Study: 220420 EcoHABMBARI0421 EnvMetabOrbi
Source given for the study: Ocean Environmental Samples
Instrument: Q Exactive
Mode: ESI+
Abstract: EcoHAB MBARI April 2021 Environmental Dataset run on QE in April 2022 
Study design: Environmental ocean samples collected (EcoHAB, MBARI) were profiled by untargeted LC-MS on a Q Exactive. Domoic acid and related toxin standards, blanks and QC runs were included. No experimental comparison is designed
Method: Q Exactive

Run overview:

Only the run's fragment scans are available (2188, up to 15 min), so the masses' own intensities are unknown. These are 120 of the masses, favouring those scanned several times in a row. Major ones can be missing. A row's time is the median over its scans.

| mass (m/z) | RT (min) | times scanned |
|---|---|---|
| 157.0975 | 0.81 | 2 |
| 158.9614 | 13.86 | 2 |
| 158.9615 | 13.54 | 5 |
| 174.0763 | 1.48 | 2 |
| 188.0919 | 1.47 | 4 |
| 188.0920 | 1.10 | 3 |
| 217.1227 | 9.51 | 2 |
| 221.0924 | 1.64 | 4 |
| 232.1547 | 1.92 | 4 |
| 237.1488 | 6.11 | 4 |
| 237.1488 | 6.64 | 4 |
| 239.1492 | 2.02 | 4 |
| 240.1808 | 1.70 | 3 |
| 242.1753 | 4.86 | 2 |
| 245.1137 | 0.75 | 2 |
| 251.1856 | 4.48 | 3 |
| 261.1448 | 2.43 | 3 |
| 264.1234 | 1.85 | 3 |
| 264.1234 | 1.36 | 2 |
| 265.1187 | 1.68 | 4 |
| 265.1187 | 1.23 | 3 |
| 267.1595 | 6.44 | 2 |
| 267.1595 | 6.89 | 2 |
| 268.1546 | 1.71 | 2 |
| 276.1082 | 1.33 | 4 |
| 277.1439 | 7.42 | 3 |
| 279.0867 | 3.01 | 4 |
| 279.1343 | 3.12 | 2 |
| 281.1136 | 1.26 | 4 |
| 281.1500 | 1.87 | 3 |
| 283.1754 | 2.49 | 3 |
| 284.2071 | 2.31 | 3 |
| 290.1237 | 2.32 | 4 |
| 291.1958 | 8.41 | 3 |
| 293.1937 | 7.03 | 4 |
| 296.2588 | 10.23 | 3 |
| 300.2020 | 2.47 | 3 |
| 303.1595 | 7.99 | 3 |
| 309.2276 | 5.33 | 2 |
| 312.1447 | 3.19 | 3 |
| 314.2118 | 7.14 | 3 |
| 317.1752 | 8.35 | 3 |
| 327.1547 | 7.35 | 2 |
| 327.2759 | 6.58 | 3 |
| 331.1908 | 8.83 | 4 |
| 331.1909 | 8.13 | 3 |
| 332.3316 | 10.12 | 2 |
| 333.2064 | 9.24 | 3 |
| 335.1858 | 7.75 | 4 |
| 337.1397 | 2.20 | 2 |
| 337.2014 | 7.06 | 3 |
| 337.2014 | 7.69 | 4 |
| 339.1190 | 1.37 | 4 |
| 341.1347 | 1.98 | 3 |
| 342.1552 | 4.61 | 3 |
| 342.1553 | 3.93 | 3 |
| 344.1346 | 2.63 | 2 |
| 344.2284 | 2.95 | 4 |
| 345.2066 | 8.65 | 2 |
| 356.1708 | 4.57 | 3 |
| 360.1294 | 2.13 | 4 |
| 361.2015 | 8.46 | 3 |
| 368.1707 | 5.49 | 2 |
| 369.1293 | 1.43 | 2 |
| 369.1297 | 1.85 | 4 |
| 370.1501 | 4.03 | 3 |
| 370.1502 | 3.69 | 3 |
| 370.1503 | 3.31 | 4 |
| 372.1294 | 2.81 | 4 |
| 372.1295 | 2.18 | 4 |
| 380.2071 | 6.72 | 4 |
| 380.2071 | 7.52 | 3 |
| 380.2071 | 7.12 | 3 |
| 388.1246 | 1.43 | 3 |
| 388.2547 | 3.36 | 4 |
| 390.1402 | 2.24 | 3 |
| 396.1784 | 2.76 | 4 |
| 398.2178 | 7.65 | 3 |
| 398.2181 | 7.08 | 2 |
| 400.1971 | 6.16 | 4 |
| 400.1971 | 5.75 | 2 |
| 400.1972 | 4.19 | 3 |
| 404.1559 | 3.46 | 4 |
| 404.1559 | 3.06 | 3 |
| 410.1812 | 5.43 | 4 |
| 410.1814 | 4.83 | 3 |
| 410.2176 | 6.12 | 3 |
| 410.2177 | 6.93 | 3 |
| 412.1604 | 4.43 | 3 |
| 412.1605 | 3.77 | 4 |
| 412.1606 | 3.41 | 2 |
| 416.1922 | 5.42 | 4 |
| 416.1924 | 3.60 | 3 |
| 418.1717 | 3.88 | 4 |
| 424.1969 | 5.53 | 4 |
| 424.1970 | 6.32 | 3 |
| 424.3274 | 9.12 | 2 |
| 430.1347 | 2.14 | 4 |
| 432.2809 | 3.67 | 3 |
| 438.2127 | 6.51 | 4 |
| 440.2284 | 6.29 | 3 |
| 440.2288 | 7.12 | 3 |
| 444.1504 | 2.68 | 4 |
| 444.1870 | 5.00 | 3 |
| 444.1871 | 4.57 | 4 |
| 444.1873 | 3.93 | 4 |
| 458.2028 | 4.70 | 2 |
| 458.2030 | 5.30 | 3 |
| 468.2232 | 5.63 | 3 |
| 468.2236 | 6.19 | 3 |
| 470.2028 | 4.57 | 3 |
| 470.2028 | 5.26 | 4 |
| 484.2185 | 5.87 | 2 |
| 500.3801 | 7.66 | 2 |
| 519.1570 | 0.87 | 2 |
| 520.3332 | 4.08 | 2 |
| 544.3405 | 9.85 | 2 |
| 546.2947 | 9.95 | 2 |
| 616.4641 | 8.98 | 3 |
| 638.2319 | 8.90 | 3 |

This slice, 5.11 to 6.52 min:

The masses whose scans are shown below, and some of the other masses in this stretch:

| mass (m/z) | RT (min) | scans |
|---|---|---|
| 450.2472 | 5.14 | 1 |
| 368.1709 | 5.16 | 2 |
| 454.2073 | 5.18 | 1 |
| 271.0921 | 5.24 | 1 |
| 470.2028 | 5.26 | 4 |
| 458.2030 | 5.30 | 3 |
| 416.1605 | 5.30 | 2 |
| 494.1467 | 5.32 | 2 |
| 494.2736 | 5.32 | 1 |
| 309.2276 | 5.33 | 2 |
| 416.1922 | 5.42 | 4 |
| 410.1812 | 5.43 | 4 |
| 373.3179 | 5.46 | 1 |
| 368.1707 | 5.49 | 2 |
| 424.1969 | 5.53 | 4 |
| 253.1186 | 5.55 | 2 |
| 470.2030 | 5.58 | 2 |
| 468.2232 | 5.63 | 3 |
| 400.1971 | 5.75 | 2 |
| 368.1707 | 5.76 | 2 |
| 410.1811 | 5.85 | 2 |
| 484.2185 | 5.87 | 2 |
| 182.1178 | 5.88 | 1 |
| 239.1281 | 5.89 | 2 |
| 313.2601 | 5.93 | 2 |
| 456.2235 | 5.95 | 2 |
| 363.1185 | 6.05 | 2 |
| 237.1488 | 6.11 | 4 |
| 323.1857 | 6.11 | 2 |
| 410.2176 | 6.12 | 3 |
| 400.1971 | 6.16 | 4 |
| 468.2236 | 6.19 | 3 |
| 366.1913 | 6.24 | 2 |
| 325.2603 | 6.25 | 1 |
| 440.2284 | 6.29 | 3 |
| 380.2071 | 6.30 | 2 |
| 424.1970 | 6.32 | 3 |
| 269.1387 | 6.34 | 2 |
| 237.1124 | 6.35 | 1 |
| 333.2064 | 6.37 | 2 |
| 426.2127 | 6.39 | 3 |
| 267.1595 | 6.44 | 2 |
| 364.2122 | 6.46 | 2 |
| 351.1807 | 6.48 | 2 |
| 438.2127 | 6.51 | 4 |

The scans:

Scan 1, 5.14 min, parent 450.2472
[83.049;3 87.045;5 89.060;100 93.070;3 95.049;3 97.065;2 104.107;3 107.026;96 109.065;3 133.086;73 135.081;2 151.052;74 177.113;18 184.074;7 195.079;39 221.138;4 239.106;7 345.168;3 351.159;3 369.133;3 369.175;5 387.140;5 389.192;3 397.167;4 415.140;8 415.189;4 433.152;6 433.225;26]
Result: [M+NH4]+ of C18H37ClO9, probably OCCOCCOCCOCCOCCOCCOCCOCCOCCCl. Confidence 0.76.
Ranked candidates for C18H37ClO9 [M+NH4]+: OCCOCCOCCOCCOCCOCCOCCOCCOCCCl (0.76); not listed (0.24)
Peak assignments: 239.106 C10H20ClO4+; 195.079 C8H16ClO3+; 177.113 C8H17O4+; 151.052 C6H12ClO2+; 133.086 C6H13O3+; 107.026 C4H8ClO+; 89.060 C4H9O2+; 87.045 C4H7O2+

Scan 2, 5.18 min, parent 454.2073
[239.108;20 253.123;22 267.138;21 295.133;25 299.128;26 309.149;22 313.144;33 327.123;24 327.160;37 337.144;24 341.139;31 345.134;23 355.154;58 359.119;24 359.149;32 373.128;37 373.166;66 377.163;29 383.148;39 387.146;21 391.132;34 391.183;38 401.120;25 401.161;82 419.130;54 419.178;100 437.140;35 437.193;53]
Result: Ion C22H32NO9+, likely [M+NH4]+ of C22H28O9; structure open. Confidence 0.96.
Peak assignments: 401.161 C22H25O7+ (2 H2O + NH3 lost); 373.166 C21H25O6+; 359.149 C20H23O6+; 355.154 C21H23O5+; 345.134 C19H21O6+; 341.139 C20H21O5+; 337.144 C21H21O4+; 327.160 C20H23O4+; 327.123 C19H19O5+; 313.144 C19H21O4+; 309.149 C20H21O3+; 295.133 C19H19O3+; 239.108 C16H15O2+

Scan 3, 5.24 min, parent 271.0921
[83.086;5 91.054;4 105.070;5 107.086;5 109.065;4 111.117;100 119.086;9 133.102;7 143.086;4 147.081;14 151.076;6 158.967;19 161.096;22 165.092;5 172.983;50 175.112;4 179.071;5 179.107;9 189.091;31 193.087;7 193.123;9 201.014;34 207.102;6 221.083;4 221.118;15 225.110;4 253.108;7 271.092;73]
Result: Ranked ion formulas (unconfirmed): C14H20ClOS+ 0.12. Low-mass fragments fit 119.086 C9H11+, 83.086 C6H11+.

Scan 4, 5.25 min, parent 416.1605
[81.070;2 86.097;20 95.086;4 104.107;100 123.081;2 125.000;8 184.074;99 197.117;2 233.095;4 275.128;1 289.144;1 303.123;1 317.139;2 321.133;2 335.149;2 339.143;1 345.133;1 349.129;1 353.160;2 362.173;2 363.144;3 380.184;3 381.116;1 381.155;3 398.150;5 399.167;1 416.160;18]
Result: Ranked ion formulas (unconfirmed): C15H32NO8P2+ 0.20; C20H28NNaO5P+ 0.11. Low-mass fragments fit 104.107 C5H14NO+, 86.097 C5H12N+. Possible markers: 104.107 (choline).

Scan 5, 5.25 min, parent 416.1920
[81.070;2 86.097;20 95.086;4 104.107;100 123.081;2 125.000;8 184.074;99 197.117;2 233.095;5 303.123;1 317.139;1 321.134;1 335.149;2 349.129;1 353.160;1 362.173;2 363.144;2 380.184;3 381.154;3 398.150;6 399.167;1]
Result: Ranked ion formulas (unconfirmed): C19H30NO9+ 0.82. Low-mass fragments fit 104.107 C5H14NO+, 86.097 C5H12N+. Possible markers: 104.107 (choline).

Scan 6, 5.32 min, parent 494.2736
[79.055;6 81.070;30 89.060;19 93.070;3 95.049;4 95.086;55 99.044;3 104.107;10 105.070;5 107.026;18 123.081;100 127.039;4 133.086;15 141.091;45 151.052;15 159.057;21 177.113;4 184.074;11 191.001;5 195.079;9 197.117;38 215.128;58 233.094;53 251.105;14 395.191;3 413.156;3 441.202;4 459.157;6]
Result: [M+NH4]+ of C20H41ClO10; best candidate, uncertain: OCCOCCOCCOCCOCCOCCOCCOCCOCCOCCCl. A better scan would help confirm this. Confidence 0.59.
Ranked candidates for C20H41ClO10 [M+NH4]+: OCCOCCOCCOCCOCCOCCOCCOCCOCCOCCCl (0.59); not listed (0.41)
Peak assignments: 251.105 C11H20ClO4+; 233.094 C11H18ClO3+; 215.128 C11H19O4+; 197.117 C11H17O3+; 195.079 C8H16ClO3+; 159.057 C8H12ClO+; 151.052 C6H12ClO2+; 141.091 C8H13O2+; 133.086 C6H13O3+; 123.081 C8H11O+; 107.026 C4H8ClO+; 105.070 C8H9+; 95.086 C7H11+; 89.060 C4H9O2+; 81.070 C6H9+; 79.055 C6H7+

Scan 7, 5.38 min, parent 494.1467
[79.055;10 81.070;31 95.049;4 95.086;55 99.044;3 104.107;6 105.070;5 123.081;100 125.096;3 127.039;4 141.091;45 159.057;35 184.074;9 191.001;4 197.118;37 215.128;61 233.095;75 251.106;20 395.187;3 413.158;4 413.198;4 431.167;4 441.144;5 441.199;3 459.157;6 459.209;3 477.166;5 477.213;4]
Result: Low-mass fragments fit 141.091 C8H13O2+, 123.081 C8H11O+, 104.107 C5H14NO+, 95.086 C7H11+, 81.070 C6H9+, 79.055 C6H7+.

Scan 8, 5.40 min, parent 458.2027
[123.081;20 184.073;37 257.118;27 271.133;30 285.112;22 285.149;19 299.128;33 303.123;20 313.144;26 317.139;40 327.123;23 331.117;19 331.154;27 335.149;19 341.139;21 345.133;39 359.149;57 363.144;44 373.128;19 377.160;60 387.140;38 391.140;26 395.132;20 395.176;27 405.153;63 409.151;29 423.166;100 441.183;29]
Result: Losses from the precursor: H2O + NH3 to 423.166. Low-mass fragments fit 123.081 C8H11O+.

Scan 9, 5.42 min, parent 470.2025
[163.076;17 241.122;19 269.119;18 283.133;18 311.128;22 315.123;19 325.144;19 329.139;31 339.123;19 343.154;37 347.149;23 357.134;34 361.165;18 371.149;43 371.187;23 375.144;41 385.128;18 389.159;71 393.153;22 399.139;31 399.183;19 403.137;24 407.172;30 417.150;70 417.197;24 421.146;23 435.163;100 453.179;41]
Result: Ion C22H32NO10+, likely [M+NH4]+ of C22H28O10; structure open.

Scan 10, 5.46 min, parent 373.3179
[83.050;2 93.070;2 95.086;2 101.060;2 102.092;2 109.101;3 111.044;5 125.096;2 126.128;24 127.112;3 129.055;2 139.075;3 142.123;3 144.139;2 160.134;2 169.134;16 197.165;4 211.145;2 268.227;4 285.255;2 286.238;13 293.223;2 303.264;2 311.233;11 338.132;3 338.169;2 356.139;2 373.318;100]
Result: Ranked ion formulas (unconfirmed): C19H41N4O3+ 0.21. Low-mass fragments fit 169.134 C9H17N2O+, 160.134 C8H18NO2+, 144.139 C8H18NO+, 142.123 C8H16NO+, 139.075 C8H11O2+, 129.055 C6H9O3+, 127.112 C8H15O+, 126.128 C8H16N+, 125.096 C8H13O+, 111.044 C6H7O2+, 109.101 C8H13+, 102.092 C5H12NO+, 101.060 C5H9O2+, 95.086 C7H11+, 93.070 C7H9+, 83.050 C5H7O+.

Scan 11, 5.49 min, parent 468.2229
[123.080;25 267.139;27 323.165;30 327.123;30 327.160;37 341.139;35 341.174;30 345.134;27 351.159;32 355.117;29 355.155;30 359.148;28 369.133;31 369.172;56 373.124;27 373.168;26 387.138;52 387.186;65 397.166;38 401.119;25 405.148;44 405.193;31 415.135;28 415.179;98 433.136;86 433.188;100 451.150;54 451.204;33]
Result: Ion C23H34NO9+, likely [M+NH4]+ of C23H30O9; structure open.

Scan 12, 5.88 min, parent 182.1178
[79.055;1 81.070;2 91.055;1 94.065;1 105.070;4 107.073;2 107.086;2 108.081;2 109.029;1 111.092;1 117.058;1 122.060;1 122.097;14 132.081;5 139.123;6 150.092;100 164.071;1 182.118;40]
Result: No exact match. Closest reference: 5-acetyl-2,6-dimethyl-2,3-dihydro-1H-pyridin-4-one, CC(=O)C1=C(C)NC(C)CC1=O ([M+H]+ 168.1019), shifted by +14.0157 (+CH2). 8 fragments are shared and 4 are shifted. That gives C10H15NO2 ([M+H]+). Reads as one more CH2 (methylated form or homolog). The formula is firmer than the structure.
Peak assignments: 182.118 C10H16NO2+ (precursor); 150.092 C9H12NO+ (CH4O lost); 132.081 C9H10N+; 122.097 C8H12N+ (C2H4O2 lost); 122.060 C7H8NO+ (C3H8O lost); 108.081 C7H10N+ (C3H6O2 lost); 105.070 C8H9+ (C2H7NO2 lost); 94.065 C6H8N+ (C4H8O2 lost); 91.055 C7H7+ (C3H9NO2 lost); 81.070 C6H9+ (C4H7NO2 lost); 79.055 C6H7+ (C4H9NO2 lost)

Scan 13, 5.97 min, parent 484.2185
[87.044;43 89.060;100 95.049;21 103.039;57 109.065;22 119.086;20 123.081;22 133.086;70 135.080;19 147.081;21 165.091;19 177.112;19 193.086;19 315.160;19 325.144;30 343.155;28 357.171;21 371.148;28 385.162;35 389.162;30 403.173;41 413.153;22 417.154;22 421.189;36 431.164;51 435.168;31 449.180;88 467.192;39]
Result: Ion C23H34NO10+, likely [M+NH4]+ of C23H30O10; structure open. Confidence 0.97.
Peak assignments: 467.192 C23H31O10+ (NH3 lost); 449.180 C23H29O9+ (H2O + NH3 lost); 417.154 C22H25O8+; 357.171 C21H25O5+; 343.155 C20H23O5+; 325.144 C20H21O4+; 315.160 C19H23O4+ (C4H11NO6 lost); 193.086 C11H13O3+; 177.112 C8H17O4+; 165.091 C10H13O2+; 147.081 C10H11O+; 135.080 C9H11O+; 133.086 C6H13O3+; 123.081 C8H11O+; 119.086 C9H11+; 109.065 C7H9O+; 103.039 C4H7O3+; 95.049 C6H7O+; 89.060 C4H9O2+; 87.044 C4H7O2+

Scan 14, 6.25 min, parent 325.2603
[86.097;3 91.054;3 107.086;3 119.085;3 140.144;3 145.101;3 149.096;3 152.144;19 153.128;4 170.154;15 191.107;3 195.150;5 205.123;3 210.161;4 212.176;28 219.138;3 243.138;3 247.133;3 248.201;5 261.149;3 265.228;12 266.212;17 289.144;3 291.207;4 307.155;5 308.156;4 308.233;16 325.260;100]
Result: Composition C17H33N4O2+; not identified further. Confidence 0.98.
Peak assignments: 325.260 C17H33N4O2+ (precursor); 308.233 C17H30N3O2+ (NH3 lost); 266.212 C16H28NO2+ (CH5N3 lost); 265.228 C16H29N2O+ (CH4N2O lost); 248.201 C16H26NO+ (CH7N3O lost); 212.176 C11H22N3O+ (C6H11NO lost); 210.161 C11H20N3O+ (C6H13NO lost); 195.150 C11H19N2O+ (C6H14N2O lost); 170.154 C10H20NO+ (C7H13N3O lost); 153.128 C10H17O+ (C7H16N4O lost); 152.144 C10H18N+ (C7H15N3O2 lost); 149.096 C10H13O+ (C7H20N4O lost); 145.101 C11H13+; 140.144 C9H18N+ (C8H15N3O2 lost); 119.085 C9H11+; 107.086 C8H11+; 91.054 C7H7+; 86.097 C5H12N+

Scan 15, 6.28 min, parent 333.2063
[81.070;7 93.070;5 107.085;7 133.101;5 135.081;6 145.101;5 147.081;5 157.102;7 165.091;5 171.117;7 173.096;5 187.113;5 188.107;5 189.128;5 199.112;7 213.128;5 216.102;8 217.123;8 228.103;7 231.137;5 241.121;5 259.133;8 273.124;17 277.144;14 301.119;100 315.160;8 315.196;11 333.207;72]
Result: Ion formula probably C20H29O4+.

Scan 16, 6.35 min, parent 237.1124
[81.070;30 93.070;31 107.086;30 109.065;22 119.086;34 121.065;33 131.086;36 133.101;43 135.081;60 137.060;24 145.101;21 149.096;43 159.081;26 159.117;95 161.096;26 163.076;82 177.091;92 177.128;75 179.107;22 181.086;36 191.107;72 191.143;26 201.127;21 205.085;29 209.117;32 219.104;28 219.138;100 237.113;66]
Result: Composition C13H17O4+; not identified further. A better scan would help confirm this. Confidence 0.97.
Peak assignments: 237.113 C13H17O4+ (precursor); 209.117 C12H17O3+ (CO lost); 191.107 C12H15O2+ (CH2O2 lost); 181.086 C10H13O3+ (C3H4O lost); 179.107 C11H15O2+ (C2H2O2 lost); 177.091 C11H13O2+ (C2H4O2 lost); 163.076 C10H11O2+ (C3H6O2 lost); 161.096 C11H13O+ (C2H4O3 lost); 159.117 C12H15+ (CH2O4 lost); 159.081 C11H11O+ (C2H6O3 lost); 149.096 C10H13O+ (C3H4O3 lost); 145.101 C11H13+ (C2H4O4 lost); 137.060 C8H9O2+ (C5H8O2 lost); 135.081 C9H11O+ (C4H6O3 lost); 133.101 C10H13+ (C3H4O4 lost); 131.086 C10H11+ (C3H6O4 lost); 121.065 C8H9O+ (C5H8O3 lost); 119.086 C9H11+ (C4H6O4 lost); 109.065 C7H9O+ (C6H8O3 lost); 107.086 C8H11+ (C5H6O4 lost); 93.070 C7H9+ (C6H8O4 lost); 81.070 C6H9+ (C7H8O4 lost)

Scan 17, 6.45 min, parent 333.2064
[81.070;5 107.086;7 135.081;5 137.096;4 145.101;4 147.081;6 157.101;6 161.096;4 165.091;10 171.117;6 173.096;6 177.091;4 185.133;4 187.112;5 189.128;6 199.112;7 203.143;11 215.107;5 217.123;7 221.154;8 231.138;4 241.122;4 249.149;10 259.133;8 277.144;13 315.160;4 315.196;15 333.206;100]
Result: Composition C20H29O4+; not identified further. Confidence 0.98.
Peak assignments: 333.206 C20H29O4+ (precursor); 315.196 C20H27O3+ (H2O lost); 277.144 C16H21O4+ (C4H8 lost); 259.133 C16H19O3+ (C4H10O lost); 249.149 C15H21O3+ (C5H8O lost); 231.138 C15H19O2+ (C5H10O2 lost); 221.154 C14H21O2+ (C6H8O2 lost); 217.123 C14H17O2+ (C6H12O2 lost); 215.107 C14H15O2+ (C6H14O2 lost); 203.143 C14H19O+ (C6H10O3 lost); 199.112 C14H15O+ (C6H14O3 lost); 189.128 C13H17O+ (C7H12O3 lost); 187.112 C13H15O+ (C7H14O3 lost); 185.133 C14H17+ (C6H12O4 lost); 177.091 C11H13O2+ (C9H16O2 lost); 173.096 C12H13O+ (C8H16O3 lost); 171.117 C13H15+ (C7H14O4 lost); 165.091 C10H13O2+ (C10H16O2 lost); 161.096 C11H13O+ (C9H16O3 lost); 157.101 C12H13+ (C8H16O4 lost); 147.081 C10H11O+ (C10H18O3 lost); 145.101 C11H13+ (C9H16O4 lost); 137.096 C9H13O+ (C11H16O3 lost); 135.081 C9H11O+ (C11H18O3 lost); 107.086 C8H11+; 81.070 C6H9+

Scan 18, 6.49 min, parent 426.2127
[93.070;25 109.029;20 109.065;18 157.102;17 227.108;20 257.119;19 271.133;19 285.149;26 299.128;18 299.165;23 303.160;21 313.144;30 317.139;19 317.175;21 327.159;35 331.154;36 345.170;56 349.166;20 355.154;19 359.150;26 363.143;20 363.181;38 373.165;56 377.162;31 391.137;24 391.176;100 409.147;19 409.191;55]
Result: Ion C21H32NO8+, likely [M+NH4]+ of C21H28O8; structure open. Confidence 0.94.
Peak assignments: 391.176 C21H27O7+ (H2O + NH3 lost); 373.165 C21H25O6+ (2 H2O + NH3 lost); 363.181 C20H27O6+ (CH5NO2 lost); 359.150 C20H23O6+; 355.154 C21H23O5+; 349.166 C19H25O6+ (C2H7NO2 lost); 345.170 C20H25O5+; 331.154 C19H23O5+; 327.159 C20H23O4+; 317.175 C19H25O4+ (C2H7NO4 lost); 317.139 C18H21O5+; 313.144 C19H21O4+; 303.160 C18H23O4+ (C3H9NO4 lost); 299.165 C19H23O3+; 299.128 C18H19O4+; 285.149 C18H21O3+; 227.108 C15H15O2+; 157.102 C12H13+; 109.065 C7H9O+; 109.029 C6H5O2+; 93.070 C7H9+

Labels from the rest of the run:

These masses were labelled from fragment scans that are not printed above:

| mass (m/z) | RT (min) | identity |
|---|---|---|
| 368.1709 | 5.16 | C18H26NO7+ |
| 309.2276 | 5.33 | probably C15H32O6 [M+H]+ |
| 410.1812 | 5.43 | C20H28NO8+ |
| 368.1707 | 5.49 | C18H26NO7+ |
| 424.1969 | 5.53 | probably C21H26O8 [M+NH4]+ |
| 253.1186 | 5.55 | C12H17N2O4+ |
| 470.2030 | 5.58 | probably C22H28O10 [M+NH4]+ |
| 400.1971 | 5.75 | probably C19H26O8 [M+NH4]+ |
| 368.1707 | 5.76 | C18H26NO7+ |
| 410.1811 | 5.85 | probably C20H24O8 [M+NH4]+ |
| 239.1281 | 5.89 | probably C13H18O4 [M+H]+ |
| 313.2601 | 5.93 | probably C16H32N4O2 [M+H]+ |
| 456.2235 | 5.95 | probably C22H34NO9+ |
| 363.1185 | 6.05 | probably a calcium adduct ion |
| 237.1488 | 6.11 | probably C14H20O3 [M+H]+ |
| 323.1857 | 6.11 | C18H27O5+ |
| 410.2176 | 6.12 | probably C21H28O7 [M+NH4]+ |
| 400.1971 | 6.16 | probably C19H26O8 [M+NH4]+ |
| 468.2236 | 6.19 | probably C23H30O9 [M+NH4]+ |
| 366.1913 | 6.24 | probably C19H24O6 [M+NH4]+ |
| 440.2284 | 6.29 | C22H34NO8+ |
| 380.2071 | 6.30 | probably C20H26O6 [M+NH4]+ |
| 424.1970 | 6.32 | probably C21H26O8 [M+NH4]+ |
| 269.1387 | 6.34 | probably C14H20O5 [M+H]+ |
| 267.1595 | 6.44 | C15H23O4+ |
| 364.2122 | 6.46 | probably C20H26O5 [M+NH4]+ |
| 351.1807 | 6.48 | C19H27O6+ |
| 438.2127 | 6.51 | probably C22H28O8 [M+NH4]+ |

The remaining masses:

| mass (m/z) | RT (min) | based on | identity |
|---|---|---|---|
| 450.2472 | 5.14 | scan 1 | likely OCCOCCOCCOCCOCCOCCOCCOCCOCCCl, C18H37ClO9 [M+NH4]+, usually a lab contaminant |
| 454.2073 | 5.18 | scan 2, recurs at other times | probably C22H28O9 [M+NH4]+ (perhaps background, or a peak's tail) |
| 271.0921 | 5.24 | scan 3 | unlabelled |
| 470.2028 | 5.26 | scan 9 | probably C22H28O10 [M+NH4]+ |
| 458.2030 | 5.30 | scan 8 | unlabelled |
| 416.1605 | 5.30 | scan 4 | unlabelled |
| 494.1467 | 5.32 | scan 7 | unlabelled |
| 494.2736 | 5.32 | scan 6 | tentatively OCCOCCOCCOCCOCCOCCOCCOCCOCCOCCCl, C20H41ClO10 [M+NH4]+, usually a lab contaminant |
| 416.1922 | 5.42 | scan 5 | unlabelled |
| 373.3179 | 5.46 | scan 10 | unlabelled |
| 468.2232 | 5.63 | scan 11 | probably C23H30O9 [M+NH4]+ |
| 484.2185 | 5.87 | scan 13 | probably C23H30O10 [M+NH4]+ |
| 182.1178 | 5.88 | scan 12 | probably C10H15NO2 [M+H]+ |
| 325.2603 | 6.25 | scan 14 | C17H33N4O2+ |
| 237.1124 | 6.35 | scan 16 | probably C13H17O4+ |
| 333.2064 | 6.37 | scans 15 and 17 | tentatively C20H29O4+ |
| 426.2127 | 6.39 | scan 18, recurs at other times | probably C21H28O8 [M+NH4]+ (perhaps background, or a peak's tail) |